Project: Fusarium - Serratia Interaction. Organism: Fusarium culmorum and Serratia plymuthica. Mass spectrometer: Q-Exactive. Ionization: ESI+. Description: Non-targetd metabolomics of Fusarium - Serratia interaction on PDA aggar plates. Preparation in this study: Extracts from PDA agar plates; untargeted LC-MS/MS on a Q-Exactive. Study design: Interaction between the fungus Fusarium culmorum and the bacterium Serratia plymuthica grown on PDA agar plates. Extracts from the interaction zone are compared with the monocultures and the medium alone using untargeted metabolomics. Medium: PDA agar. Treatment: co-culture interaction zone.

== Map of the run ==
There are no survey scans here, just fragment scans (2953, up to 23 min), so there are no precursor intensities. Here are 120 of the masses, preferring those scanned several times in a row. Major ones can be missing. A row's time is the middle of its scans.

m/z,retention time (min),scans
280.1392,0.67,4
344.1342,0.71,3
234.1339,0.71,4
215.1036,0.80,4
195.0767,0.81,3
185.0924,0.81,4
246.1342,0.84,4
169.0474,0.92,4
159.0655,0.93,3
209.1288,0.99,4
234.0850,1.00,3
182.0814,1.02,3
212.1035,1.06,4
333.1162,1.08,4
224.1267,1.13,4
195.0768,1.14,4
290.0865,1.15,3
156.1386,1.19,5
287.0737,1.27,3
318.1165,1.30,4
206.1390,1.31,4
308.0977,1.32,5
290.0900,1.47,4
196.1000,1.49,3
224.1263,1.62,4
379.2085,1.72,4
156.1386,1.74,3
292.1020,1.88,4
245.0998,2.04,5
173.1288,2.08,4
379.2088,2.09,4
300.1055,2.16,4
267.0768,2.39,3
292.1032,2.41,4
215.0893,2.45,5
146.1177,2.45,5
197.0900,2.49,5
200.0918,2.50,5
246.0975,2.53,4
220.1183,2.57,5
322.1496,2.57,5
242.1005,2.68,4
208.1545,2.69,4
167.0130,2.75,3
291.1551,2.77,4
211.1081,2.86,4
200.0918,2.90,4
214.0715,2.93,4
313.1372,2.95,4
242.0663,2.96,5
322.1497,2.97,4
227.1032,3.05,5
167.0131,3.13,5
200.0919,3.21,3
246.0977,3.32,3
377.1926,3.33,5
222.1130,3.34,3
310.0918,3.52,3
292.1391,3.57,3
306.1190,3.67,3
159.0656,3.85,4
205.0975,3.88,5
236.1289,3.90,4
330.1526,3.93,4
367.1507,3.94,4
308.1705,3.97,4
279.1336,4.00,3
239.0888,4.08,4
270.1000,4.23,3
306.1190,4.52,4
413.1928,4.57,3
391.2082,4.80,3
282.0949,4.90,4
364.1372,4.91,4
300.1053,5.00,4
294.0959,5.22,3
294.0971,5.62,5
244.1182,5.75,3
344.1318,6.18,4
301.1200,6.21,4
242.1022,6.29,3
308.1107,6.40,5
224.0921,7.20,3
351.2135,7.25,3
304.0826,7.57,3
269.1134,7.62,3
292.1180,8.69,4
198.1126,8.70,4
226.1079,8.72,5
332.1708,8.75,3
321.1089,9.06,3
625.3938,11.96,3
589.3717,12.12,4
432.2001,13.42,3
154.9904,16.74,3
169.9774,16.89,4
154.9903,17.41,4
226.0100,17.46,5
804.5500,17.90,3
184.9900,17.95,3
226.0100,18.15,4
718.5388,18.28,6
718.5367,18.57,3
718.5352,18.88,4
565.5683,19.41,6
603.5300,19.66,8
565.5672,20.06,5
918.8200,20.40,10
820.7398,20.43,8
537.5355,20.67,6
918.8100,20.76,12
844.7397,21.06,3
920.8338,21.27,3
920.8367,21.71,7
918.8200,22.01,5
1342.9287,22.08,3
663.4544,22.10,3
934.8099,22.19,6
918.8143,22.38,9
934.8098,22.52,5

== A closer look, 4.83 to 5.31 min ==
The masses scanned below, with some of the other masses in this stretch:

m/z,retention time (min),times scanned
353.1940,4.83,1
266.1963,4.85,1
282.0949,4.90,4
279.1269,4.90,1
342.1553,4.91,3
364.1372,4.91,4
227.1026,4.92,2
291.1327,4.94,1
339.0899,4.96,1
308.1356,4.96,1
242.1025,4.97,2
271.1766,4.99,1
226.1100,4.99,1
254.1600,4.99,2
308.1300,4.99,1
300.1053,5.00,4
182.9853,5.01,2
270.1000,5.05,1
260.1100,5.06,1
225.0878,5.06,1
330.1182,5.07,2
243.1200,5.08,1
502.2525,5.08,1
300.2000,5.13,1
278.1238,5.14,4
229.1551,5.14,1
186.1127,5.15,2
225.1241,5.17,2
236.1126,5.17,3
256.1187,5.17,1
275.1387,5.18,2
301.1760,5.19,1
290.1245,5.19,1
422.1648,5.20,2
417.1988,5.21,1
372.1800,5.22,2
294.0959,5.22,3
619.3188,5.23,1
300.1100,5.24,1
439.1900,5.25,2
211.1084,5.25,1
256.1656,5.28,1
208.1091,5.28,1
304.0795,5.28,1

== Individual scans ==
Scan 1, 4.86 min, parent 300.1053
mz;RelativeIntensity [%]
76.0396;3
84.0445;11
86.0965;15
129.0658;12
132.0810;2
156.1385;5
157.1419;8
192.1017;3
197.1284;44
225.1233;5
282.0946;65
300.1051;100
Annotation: Best ion formula, uncertain: C11H19NNaO7+. (p = 0.51).
Fragment ions: 300.1051 C11H19NNaO7+ (precursor) | 282.0946 C11H17NNaO6+ (loss of H2O) | 86.0965 C5H12N+ | 84.0445 C4H6NO+

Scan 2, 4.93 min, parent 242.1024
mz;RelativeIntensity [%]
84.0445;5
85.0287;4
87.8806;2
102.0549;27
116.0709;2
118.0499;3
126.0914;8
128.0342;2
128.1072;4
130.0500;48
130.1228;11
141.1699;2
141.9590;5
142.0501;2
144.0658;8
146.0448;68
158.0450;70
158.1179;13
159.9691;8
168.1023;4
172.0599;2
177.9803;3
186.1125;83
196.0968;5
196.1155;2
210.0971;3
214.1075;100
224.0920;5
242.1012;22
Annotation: Ion formula C11H16NO5+; adduct and structure open. (p = 0.99). Likely class: Carboxylic acids and derivatives.
Fragment ions: 242.1012 C11H16NO5+ (precursor) | 224.0920 C11H14NO4+ (loss of H2O) | 214.1075 C10H16NO4+ (loss of CO) | 196.0968 C10H14NO3+ (loss of CH2O2) | 186.1125 C9H16NO3+ (loss of C2O2) | 168.1023 C9H14NO2+ (loss of C2H2O3) | 158.1179 C8H16NO2+ (loss of C3O3) | 158.0450 C6H8NO4+ (loss of C5H8O) | 146.0448 C5H8NO4+ (loss of C6H8O) | 144.0658 C6H10NO3+ (loss of C5H6O2) | 130.0500 C5H8NO3+ | 128.1072 C7H14NO+ | 126.0914 C7H12NO+ | 102.0549 C4H8NO2+ | 84.0445 C4H6NO+

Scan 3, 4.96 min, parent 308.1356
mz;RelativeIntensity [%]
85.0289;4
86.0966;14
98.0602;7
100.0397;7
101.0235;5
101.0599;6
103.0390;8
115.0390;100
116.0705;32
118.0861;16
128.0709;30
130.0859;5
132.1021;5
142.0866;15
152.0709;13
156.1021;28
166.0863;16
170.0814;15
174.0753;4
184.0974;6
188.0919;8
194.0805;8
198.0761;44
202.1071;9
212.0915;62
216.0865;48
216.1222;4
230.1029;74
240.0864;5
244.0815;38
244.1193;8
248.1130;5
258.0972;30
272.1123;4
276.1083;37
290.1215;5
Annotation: Best ion formula, uncertain: C12H22NO8+. (p = 0.63).
Fragment ions: 276.1083 C11H18NO7+ (loss of CH4O) | 258.0972 C11H16NO6+ | 248.1130 C10H18NO6+ (loss of C2H4O2) | 244.1193 C11H18NO5+ (loss of CH2O2 + H2O) | 244.0815 C10H14NO6+ | 240.0864 C11H14NO5+ | 230.1029 C10H16NO5+ (loss of C2H6O3) | 216.1222 C10H18NO4+ (loss of C2H4O4) | 216.0865 C9H14NO5+ (loss of C3H8O3) | 212.0915 C10H14NO4+ | 202.1071 C9H16NO4+ | 198.0761 C9H12NO4+ | 194.0805 C10H12NO3+ | 188.0919 C8H14NO4+ | 184.0974 C9H14NO3+ | 174.0753 C7H12NO4+ | 170.0814 C8H12NO3+ | 166.0863 C9H12NO2+ | 156.1021 C8H14NO2+ | 152.0709 C8H10NO2+ | 142.0866 C7H12NO2+ | 132.1021 C6H14NO2+ | 130.0859 C6H12NO2+ | 128.0709 C6H10NO2+ | 118.0861 C5H12NO2+ | 116.0705 C5H10NO2+ | 115.0390 C5H7O3+ | 103.0390 C4H7O3+ | 101.0599 C5H9O2+ | 101.0235 C4H5O3+ | 100.0397 C4H6NO2+ | 98.0602 C5H8NO+ | 86.0966 C5H12N+ | 85.0289 C4H5O2+

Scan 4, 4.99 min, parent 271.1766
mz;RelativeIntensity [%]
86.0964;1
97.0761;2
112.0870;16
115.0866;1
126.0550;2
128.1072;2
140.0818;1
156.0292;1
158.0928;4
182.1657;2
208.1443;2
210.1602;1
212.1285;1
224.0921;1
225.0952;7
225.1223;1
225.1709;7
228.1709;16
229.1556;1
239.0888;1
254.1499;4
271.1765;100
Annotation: C12H23N4O3+; most likely C12H22N4O3 as [M+H]+. No structure assigned. (p = 0.85). Likely class: Carboxylic acids and derivatives.
Fragment ions: 271.1765 C12H23N4O3+ (precursor) | 254.1499 C12H20N3O3+ (loss of NH3) | 228.1709 C11H22N3O2+ (loss of HNCO) | 225.1709 C11H21N4O+ (loss of CH2O2) | 210.1602 C11H20N3O+ (loss of CH3NO2) | 208.1443 C11H18N3O+ (loss of CH5NO2) | 182.1657 C10H20N3+ (loss of C2H3NO3) | 158.0928 C6H12N3O2+ | 140.0818 C6H10N3O+ | 128.1072 C7H14NO+ | 126.0550 C6H8NO2+ | 115.0866 C5H11N2O+ | 112.0870 C5H10N3+ | 97.0761 C5H9N2+ | 86.0964 C5H12N+

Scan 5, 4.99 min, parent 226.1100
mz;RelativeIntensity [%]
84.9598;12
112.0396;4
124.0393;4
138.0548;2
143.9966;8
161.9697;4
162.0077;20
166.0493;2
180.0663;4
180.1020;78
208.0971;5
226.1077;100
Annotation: C11H16NO4+; most likely C11H15NO4 as [M+H]+. No structure assigned. (p = 0.85). Likely class: Carboxylic acids and derivatives.
Fragment ions: 226.1077 C11H16NO4+ (precursor) | 208.0971 C11H14NO3+ (loss of H2O) | 180.1020 C10H14NO2+ (loss of CH2O2) | 180.0663 C9H10NO3+ (loss of C2H6O) | 124.0393 C6H6NO2+ | 112.0396 C5H6NO2+

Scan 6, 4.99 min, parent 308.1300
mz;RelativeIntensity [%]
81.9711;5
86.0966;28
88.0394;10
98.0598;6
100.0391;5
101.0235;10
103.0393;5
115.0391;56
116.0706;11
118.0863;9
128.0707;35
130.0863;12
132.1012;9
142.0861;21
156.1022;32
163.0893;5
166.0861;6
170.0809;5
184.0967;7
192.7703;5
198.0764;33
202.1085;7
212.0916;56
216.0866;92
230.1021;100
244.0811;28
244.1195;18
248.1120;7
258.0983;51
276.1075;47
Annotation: By mass alone: 118.0863 C5H12NO2+, 116.0706 C5H10NO2+, 115.0391 C5H7O3+, 103.0393 C4H7O3+, 101.0235 C4H5O3+, 100.0391 C4H6NO2+, 88.0394 C3H6NO2+, 86.0966 C5H12N+. Possible markers: 86.0966 (leucine or isoleucine immonium).

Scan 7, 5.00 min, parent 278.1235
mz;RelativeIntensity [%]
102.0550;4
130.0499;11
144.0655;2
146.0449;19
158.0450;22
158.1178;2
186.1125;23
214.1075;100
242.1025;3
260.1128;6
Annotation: C11H20NO7+; most likely C11H19NO7 as [M+H]+. No structure assigned. (p = 1.00). Likely class: Carboxylic acids and derivatives.
Candidates for C11H19NO7 [M+H]+, with the chance of each: 0.13 CC(C)CC(NC(C(=O)O)C(O)CC(=O)O)C(=O)O (in silico) | 0.06 CC(C)CC(NC(CC(O)C(=O)O)C(=O)O)C(=O)O (in silico) | 0.81 other
Fragment ions: 260.1128 C11H18NO6+ (loss of H2O) | 214.1075 C10H16NO4+ (loss of CH2O2 + H2O) | 186.1125 C9H16NO3+ (loss of C2H4O4) | 158.0450 C6H8NO4+ | 146.0449 C5H8NO4+ | 130.0499 C5H8NO3+

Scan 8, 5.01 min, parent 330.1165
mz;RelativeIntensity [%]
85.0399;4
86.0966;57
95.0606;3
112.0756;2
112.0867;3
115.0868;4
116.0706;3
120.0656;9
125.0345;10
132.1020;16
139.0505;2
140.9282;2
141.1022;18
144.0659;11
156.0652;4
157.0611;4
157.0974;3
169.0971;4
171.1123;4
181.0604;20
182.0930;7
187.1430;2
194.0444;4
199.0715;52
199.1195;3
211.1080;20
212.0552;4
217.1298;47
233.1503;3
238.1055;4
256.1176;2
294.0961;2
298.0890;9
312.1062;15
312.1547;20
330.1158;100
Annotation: Best ion formula, uncertain: C12H21NNaO8+.

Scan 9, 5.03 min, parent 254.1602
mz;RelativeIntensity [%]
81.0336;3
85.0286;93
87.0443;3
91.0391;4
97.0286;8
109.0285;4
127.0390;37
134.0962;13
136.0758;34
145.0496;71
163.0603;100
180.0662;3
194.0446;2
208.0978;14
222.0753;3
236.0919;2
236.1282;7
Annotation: Ion formula C10H24NO6+; adduct and structure open.

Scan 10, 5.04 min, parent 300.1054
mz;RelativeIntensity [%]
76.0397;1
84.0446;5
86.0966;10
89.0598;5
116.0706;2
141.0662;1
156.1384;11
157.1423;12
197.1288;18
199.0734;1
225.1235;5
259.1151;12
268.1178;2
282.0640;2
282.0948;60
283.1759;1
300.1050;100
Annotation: Best ion formula, uncertain: C11H19NNaO7+. Another ion of the same compound would help confirm this. (p = 0.72).
Fragment ions: 300.1050 C11H19NNaO7+ (precursor) | 282.0948 C11H17NNaO6+ (loss of H2O) | 89.0598 C4H9O2+ | 86.0966 C5H12N+ | 84.0446 C4H6NO+

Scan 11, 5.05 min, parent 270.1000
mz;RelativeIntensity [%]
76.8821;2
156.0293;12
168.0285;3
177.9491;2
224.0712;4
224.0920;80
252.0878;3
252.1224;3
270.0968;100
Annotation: Best ion formula, uncertain: C12H16NO6+. (p = 0.76).
Fragment ions: 270.0968 C12H16NO6+ (precursor) | 224.0920 C11H14NO4+ (loss of CH2O2) | 156.0293 C6H6NO4+

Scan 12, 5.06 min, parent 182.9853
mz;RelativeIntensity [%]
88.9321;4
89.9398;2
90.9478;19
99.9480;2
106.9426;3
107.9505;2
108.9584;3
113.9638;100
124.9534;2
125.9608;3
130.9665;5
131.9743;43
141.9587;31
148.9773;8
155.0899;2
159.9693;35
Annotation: Likely inorganic or metal-containing ion. (p = 0.80)

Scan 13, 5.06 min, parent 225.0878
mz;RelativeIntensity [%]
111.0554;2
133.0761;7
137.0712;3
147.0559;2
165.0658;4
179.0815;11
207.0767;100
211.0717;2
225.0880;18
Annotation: C10H13N2O4+; most likely C10H12N2O4 as [M+H]+. No structure assigned. (p = 0.98).
Candidates for C10H12N2O4 [M+H]+, with the chance of each: 0.28 3-[5-(2-carboxyethyl)pyrazin-2-yl]propanoic acid, O=C(O)CCc1cnc(CCC(=O)O)cn1 | 0.72 other
Fragment ions: 225.0880 C10H13N2O4+ (precursor) | 207.0767 C10H11N2O3+ (loss of H2O) | 179.0815 C9H11N2O2+ (loss of CH2O2) | 165.0658 C8H9N2O2+ (loss of C2H4O2) | 133.0761 C8H9N2+ (loss of C2H4O4)

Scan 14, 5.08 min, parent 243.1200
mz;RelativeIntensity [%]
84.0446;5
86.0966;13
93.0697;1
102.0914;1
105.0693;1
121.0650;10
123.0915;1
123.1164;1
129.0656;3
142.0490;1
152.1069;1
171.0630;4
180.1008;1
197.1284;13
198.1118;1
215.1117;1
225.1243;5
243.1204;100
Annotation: By mass alone: 123.0915 C7H11N2+, 105.0693 C8H9+, 93.0697 C7H9+, 86.0966 C5H12N+, 84.0446 C4H6NO+. Possible markers: 86.0966 (leucine or isoleucine immonium), 84.0446 (glutamate or glutamine fragment). Tentative formulas, best first: C8H15N6O3+, score 0.28.

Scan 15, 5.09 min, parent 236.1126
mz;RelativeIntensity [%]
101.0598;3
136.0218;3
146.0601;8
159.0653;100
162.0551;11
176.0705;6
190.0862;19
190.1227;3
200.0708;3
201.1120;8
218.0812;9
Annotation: [M+NH4]+ of C9H14O6; best candidate, uncertain: triacetin, CC(=O)OCC(COC(C)=O)OC(C)=O. (p = 0.60).
Candidates for C9H14O6 [M+NH4]+, with the chance of each: 0.60 triacetin, CC(=O)OCC(COC(C)=O)OC(C)=O | 0.40 other
Fragment ions: 159.0653 C7H11O4+ (loss of C2H7NO2)

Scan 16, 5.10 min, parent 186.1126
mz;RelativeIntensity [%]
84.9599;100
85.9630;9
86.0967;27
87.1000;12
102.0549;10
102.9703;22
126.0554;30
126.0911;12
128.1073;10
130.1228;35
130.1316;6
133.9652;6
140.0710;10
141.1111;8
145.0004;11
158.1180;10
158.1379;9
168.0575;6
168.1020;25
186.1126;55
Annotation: C9H16NO3+; most likely C9H15NO3 as [M+H]+. No structure assigned. (p = 0.70).
Fragment ions: 186.1126 C9H16NO3+ (precursor) | 168.1020 C9H14NO2+ (loss of H2O) | 158.1180 C8H16NO2+ (loss of CO) | 140.0710 C7H10NO2+ (loss of C2H6O) | 130.1228 C7H16NO+ (loss of C2O2) | 128.1073 C7H14NO+ (loss of C2H2O2) | 126.0911 C7H12NO+ (loss of C2H4O2) | 126.0554 C6H8NO2+ (loss of C3H8O) | 102.0549 C4H8NO2+ (loss of C5H8O) | 86.0967 C5H12N+

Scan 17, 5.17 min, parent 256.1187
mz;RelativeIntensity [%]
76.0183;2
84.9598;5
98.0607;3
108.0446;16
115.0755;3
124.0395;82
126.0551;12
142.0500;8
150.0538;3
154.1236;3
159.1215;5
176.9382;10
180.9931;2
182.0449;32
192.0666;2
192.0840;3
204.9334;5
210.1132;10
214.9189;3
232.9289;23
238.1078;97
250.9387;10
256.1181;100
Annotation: C12H18NO5+; most likely C12H17NO5 as [M+H]+. No structure assigned. (p = 0.73).
Fragment ions: 256.1181 C12H18NO5+ (precursor) | 238.1078 C12H16NO4+ (loss of H2O) | 210.1132 C11H16NO3+ (loss of CH2O2) | 182.0449 C8H8NO4+ (loss of C4H10O) | 142.0500 C6H8NO3+ | 126.0551 C6H8NO2+ | 124.0395 C6H6NO2+ | 108.0446 C6H6NO+

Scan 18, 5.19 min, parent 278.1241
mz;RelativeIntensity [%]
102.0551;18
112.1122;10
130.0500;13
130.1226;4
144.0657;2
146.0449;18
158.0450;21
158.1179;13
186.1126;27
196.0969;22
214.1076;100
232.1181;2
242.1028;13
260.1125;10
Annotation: C11H20NO7+; most likely C11H19NO7 as [M+H]+. No structure assigned. (p = 1.00). Likely class: Carboxylic acids and derivatives.
Candidates for C11H19NO7 [M+H]+, with the chance of each: 0.13 CC(C)CC(NC(C(=O)O)C(O)CC(=O)O)C(=O)O (in silico) | 0.06 CC(C)CC(NC(CC(O)C(=O)O)C(=O)O)C(=O)O (in silico) | 0.81 other
Fragment ions: 260.1125 C11H18NO6+ (loss of H2O) | 242.1028 C11H16NO5+ (loss of 2 H2O) | 214.1076 C10H16NO4+ (loss of CH2O2 + H2O) | 196.0969 C10H14NO3+ | 186.1126 C9H16NO3+ (loss of C2H4O4) | 158.1179 C8H16NO2+ | 158.0450 C6H8NO4+ | 146.0449 C5H8NO4+ | 130.0500 C5H8NO3+ | 112.1122 C7H14N+ | 102.0551 C4H8NO2+

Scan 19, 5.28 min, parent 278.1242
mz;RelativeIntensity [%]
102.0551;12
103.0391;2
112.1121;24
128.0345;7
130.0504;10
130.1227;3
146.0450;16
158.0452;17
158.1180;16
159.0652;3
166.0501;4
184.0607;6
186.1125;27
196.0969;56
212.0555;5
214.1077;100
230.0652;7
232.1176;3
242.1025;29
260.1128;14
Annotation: C11H20NO7+; most likely C11H19NO7 as [M+H]+. No structure assigned. (p = 0.96). Likely class: Carboxylic acids and derivatives.
Candidates for C11H19NO7 [M+H]+, with the chance of each: 0.13 CC(C)CC(NC(C(=O)O)C(O)CC(=O)O)C(=O)O (in silico) | 0.06 CC(C)CC(NC(CC(O)C(=O)O)C(=O)O)C(=O)O (in silico) | 0.81 other
Fragment ions: 260.1128 C11H18NO6+ (loss of H2O) | 242.1025 C11H16NO5+ (loss of 2 H2O) | 230.0652 C9H12NO6+ | 214.1077 C10H16NO4+ (loss of CH2O2 + H2O) | 212.0555 C9H10NO5+ | 196.0969 C10H14NO3+ | 186.1125 C9H16NO3+ (loss of C2H4O4) | 184.0607 C8H10NO4+ | 166.0501 C8H8NO3+ | 158.1180 C8H16NO2+ | 158.0452 C6H8NO4+ | 146.0450 C5H8NO4+ | 130.0504 C5H8NO3+ | 128.0345 C5H6NO3+ | 112.1121 C7H14N+ | 102.0551 C4H8NO2+

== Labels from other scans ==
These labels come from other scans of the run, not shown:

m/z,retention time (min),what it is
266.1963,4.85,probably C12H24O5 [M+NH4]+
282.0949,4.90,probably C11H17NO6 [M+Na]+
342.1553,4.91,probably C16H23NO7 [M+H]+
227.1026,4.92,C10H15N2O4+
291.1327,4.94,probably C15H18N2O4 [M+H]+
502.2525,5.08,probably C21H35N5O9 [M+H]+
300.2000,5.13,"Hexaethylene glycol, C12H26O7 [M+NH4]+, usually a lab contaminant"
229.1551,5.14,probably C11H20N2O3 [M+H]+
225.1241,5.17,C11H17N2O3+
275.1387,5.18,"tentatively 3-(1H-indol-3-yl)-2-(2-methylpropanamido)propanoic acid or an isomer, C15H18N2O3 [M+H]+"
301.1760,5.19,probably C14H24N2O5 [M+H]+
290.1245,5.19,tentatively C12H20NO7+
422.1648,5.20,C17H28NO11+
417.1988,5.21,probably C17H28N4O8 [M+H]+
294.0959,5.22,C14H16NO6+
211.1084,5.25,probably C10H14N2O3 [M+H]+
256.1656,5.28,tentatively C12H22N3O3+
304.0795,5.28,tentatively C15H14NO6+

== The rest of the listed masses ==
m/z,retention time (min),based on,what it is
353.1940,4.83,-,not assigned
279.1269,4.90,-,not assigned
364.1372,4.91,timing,probably [M+Na]+ of the molecule that gives 342.1553 (C16H23NO7)
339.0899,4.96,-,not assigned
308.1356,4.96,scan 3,tentatively C12H22NO8+
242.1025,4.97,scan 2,C11H16NO5+
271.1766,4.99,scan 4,probably C12H22N4O3 [M+H]+
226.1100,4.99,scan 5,probably C11H15NO4 [M+H]+
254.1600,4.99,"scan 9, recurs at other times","probably C10H24NO6+ (perhaps background, or a peak's tail)"
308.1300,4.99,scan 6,not assigned
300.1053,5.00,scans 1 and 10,tentatively C11H19NNaO7+
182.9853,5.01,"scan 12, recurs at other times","probably an inorganic or metal-containing ion (perhaps background, or a peak's tail)"
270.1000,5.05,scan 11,tentatively C12H16NO6+
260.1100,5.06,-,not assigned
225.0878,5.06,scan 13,probably C10H12N2O4 [M+H]+
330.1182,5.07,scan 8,tentatively C12H21NNaO8+
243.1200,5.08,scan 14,not assigned
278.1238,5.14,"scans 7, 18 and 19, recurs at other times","probably C11H19NO7 [M+H]+ (perhaps background, or a peak's tail)"
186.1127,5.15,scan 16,probably C9H15NO3 [M+H]+
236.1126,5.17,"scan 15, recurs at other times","tentatively triacetin, C9H14O6 [M+NH4]+ (perhaps background, or a peak's tail)"
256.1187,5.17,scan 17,probably C12H17NO5 [M+H]+
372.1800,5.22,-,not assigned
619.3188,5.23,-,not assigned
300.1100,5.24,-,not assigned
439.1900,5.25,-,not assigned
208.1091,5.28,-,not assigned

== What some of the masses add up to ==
- At 4.91 min, 2 masses probably come from one molecule, C16H23NO7: 342.1553 [M+H]+ and 364.1372 [M+Na]+.